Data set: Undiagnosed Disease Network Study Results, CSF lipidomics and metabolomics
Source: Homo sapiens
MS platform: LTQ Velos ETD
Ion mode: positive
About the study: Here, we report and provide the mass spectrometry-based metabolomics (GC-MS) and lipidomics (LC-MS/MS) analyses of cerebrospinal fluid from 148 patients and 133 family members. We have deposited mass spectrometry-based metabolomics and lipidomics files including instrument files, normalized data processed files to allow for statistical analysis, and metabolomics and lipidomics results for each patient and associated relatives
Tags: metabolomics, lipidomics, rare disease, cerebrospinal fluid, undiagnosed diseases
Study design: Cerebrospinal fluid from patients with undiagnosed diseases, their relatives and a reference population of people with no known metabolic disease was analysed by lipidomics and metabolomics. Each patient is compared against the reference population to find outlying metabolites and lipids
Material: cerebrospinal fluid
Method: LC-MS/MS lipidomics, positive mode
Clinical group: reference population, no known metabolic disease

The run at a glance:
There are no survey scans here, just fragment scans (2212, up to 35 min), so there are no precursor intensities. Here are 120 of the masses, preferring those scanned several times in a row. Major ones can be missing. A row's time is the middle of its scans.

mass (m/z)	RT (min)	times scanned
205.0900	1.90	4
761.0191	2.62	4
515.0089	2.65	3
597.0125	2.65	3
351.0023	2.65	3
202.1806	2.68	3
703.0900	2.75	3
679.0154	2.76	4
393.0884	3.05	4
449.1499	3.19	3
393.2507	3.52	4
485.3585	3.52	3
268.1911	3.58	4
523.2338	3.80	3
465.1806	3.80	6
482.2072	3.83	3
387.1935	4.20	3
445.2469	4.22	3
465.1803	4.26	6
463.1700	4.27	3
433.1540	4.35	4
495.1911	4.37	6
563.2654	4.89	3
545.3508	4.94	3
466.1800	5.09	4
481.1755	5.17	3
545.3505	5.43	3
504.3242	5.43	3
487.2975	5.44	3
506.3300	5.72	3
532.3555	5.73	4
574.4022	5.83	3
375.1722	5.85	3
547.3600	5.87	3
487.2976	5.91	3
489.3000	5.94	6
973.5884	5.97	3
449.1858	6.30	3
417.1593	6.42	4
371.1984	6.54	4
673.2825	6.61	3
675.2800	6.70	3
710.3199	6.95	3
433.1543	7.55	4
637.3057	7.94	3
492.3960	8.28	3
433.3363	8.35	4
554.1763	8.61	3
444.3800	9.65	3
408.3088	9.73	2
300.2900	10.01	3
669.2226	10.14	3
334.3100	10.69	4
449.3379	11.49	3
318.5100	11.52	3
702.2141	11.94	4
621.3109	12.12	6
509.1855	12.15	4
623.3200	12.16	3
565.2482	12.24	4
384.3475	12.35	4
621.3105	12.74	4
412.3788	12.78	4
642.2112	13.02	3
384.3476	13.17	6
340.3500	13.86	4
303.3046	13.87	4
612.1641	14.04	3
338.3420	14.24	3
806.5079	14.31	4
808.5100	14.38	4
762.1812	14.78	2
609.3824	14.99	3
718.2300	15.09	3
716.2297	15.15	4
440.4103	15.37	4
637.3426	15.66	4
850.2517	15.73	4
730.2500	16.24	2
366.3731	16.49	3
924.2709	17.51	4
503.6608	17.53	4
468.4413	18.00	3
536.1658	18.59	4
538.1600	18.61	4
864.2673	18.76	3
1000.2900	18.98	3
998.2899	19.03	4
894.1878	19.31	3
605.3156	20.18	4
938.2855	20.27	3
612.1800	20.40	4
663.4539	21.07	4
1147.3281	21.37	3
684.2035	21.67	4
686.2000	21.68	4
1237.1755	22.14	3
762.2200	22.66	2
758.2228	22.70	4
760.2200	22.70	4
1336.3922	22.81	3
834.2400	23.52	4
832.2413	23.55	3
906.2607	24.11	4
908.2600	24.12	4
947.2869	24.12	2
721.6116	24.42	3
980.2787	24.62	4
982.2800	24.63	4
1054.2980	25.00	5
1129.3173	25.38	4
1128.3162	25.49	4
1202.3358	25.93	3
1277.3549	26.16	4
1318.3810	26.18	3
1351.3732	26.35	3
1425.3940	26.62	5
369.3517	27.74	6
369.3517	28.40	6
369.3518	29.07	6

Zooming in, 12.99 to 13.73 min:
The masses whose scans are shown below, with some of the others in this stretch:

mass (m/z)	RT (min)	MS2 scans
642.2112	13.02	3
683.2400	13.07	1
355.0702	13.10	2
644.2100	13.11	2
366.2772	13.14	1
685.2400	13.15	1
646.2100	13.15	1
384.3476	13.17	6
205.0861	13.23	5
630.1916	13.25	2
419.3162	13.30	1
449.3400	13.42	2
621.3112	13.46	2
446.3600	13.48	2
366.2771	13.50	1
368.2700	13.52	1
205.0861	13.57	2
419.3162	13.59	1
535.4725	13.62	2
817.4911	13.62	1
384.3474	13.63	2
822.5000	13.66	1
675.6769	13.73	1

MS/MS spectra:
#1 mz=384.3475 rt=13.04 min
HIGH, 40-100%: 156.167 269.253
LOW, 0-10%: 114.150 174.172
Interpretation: Tentative composition C23H46NO3+.

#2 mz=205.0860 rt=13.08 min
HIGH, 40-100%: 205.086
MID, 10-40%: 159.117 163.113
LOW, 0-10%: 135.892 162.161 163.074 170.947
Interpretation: Tentative composition C12H13O3+. This scan alone may not settle the call.

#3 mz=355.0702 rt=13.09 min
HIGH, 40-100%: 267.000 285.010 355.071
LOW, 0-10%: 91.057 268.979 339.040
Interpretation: Likely siloxane background ion. (p = 0.95)

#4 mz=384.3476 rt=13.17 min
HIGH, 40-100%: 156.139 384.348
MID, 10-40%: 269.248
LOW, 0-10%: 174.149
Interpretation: C23H46NO3+; most likely C23H45NO3 as [M+H]+. No structure assigned. (p = 0.90).
Peaks: 156.139 C9H18NO+; 174.149 C9H20NO2+; 269.248 C17H33O2+; 384.348 precursor

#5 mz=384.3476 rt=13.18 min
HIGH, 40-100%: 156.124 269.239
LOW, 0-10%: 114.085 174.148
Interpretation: Composition C23H46NO3+; not identified further. This scan alone may not settle the call.

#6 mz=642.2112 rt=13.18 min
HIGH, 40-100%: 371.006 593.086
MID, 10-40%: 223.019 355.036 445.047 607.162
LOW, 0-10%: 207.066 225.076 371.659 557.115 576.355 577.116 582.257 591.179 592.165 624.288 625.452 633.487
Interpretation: Likely siloxane background ion. This scan alone may not settle the call. (p = 0.93)

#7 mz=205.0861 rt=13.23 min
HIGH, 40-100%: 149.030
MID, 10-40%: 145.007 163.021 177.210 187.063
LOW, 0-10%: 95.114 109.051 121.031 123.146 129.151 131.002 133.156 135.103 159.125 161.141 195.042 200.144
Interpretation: Tentative composition C12H13O3+. This scan alone may not settle the call. Some main peaks are unassigned, so the spectrum may be mixed.

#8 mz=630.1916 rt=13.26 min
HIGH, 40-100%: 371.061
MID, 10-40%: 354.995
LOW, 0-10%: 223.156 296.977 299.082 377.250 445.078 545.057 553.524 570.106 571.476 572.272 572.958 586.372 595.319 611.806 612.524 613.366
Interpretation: Likely siloxane background ion. This scan alone may not settle the call. (p = 0.93)

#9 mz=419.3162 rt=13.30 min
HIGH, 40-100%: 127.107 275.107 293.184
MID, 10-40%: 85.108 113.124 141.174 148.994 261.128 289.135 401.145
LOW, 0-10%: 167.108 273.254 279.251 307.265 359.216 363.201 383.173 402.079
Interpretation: Composition C26H43O4+; not identified further. This scan alone may not settle the call. Some main peaks are unassigned, so the spectrum may be mixed.

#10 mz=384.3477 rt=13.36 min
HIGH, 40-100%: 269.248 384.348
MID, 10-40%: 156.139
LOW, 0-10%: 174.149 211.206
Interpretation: C23H46NO3+; most likely C23H45NO3 as [M+H]+. No structure assigned. (p = 0.98).
Peaks: 156.139 C9H18NO+; 174.149 C9H20NO2+; 269.248 C17H33O2+; 384.348 precursor

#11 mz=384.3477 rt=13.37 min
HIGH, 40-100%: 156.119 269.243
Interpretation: Composition C23H46NO3+; not identified further. This scan alone may not settle the call.

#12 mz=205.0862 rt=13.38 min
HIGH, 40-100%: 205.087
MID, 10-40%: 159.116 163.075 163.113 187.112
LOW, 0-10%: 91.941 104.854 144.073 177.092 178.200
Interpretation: Tentative composition C12H13O3+. This scan alone may not settle the call.

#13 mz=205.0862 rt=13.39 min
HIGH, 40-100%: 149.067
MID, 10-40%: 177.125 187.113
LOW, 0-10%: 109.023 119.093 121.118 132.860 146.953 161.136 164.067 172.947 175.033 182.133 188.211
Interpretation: Tentative composition C12H13O3+. This scan alone may not settle the call. Some main peaks are unassigned, so the spectrum may be mixed.

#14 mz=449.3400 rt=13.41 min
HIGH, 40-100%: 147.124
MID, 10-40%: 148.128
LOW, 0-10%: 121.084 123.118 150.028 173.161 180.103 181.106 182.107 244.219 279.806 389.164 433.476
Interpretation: Tentative composition C26H45N2O4+. This scan alone may not settle the call.

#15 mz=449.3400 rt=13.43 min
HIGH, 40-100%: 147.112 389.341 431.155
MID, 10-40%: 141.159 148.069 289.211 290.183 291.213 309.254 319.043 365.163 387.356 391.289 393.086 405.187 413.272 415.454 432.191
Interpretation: Tentative composition C26H45N2O4+. This scan alone may not settle the call. Some main peaks are unassigned, so the spectrum may be mixed.

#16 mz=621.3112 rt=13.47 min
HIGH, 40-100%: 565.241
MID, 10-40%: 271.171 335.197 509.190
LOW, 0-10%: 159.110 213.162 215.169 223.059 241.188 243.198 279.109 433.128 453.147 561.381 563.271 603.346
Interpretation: Composition C33H51O7P2+; not identified further. This scan alone may not settle the call. Some main peaks are unassigned, so the spectrum may be mixed.

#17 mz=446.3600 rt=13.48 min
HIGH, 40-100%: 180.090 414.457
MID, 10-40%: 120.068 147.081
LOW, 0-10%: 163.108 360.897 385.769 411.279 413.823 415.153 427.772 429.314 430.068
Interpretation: Composition C28H48NO3+; not identified further. This scan alone may not settle the call. Some main peaks are unassigned, so the spectrum may be mixed.

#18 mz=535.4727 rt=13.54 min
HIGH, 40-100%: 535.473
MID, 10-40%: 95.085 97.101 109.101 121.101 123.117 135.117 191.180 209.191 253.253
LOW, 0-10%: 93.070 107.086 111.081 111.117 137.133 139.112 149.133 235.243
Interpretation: Tentative composition C34H63O4+.
Peaks: 93.070 C7H9+; 95.085 C7H11+; 97.101 C7H13+; 107.086 C8H11+; 109.101 C8H13+; 111.081 C7H11O+; 111.117 C8H15+; 121.101 C9H13+; 123.117 C9H15+; 135.117 C10H15+; 137.133 C10H17+; 139.112 C9H15O+; 149.133 C11H17+; 191.180 C14H23+; 209.191 C14H25O+; 235.243 C17H31+; 253.253 C17H33O+; 535.473 precursor

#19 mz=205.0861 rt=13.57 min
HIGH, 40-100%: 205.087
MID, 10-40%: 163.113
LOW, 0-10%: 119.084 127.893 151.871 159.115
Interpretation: Tentative composition C12H13O3+. This scan alone may not settle the call.

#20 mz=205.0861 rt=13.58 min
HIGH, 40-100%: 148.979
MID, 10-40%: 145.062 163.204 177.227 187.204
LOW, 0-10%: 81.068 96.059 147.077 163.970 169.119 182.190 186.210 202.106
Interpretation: Tentative composition C12H13O3+. This scan alone may not settle the call. Some main peaks are unassigned, so the spectrum may be mixed.

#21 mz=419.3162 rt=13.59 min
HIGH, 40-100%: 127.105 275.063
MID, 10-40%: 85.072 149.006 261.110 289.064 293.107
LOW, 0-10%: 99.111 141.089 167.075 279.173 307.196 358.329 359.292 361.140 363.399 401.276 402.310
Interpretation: Tentative composition C26H43O4+. This scan alone may not settle the call. Some main peaks are unassigned, so the spectrum may be mixed.

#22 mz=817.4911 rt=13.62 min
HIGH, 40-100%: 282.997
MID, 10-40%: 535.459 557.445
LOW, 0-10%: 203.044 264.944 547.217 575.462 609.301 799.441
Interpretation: C40H75NaO13P+; most likely C40H75O13P as [M+Na]+. No structure assigned. This scan alone may not settle the call. (p = 0.71)

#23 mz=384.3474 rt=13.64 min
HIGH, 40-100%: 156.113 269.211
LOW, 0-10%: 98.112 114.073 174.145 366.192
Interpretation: Composition C23H46NO3+; not identified further. This scan alone may not settle the call.

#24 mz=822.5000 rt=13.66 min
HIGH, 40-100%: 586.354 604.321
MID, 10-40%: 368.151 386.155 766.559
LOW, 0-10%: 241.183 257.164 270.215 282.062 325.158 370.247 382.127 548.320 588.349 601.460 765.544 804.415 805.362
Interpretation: Tentative composition C44H72NO13+. (p = 0.63).
Peaks: 325.158 C24H21O+; 368.151 C21H22NO5+; 382.127 C21H20NO6+; 386.155 C28H20NO+

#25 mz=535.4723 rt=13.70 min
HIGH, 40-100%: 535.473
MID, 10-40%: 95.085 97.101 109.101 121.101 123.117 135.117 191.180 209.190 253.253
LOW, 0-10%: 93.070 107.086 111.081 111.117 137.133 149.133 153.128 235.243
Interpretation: Tentative composition C34H63O4+.
Peaks: 93.070 C7H9+; 95.085 C7H11+; 97.101 C7H13+; 107.086 C8H11+; 109.101 C8H13+; 111.081 C7H11O+; 111.117 C8H15+; 121.101 C9H13+; 123.117 C9H15+; 135.117 C10H15+; 137.133 C10H17+; 149.133 C11H17+; 153.128 C10H17O+; 191.180 C14H23+; 209.190 C14H25O+; 235.243 C17H31+; 253.253 C17H33O+; 535.473 precursor

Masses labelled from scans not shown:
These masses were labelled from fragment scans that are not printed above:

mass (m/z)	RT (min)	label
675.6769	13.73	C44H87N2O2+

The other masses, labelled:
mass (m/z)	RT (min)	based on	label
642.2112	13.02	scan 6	probably a siloxane background ion
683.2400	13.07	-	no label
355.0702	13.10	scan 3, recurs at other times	probably a siloxane background ion (perhaps background, or a peak's tail)
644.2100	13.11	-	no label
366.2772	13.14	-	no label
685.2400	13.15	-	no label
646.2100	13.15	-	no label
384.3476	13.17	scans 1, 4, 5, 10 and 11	probably C23H45NO3 [M+H]+
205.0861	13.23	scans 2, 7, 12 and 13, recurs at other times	tentatively C12H13O3+ (perhaps background, or a peak's tail)
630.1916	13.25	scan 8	probably a siloxane background ion
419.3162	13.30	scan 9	probably C26H43O4+ (the spectrum may be mixed)
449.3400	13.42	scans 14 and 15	tentatively C26H45N2O4+
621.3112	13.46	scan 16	probably C33H51O7P2+ (the spectrum may be mixed)
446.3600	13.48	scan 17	probably C28H48NO3+ (the spectrum may be mixed)
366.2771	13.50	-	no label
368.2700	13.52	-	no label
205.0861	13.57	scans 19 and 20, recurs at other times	tentatively C12H13O3+ (perhaps background, or a peak's tail)
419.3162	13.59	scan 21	tentatively C26H43O4+ (the spectrum may be mixed)
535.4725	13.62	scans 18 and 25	tentatively C34H63O4+
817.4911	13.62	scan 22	probably C40H75O13P [M+Na]+
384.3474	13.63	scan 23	probably C23H46NO3+
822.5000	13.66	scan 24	tentatively C44H72NO13+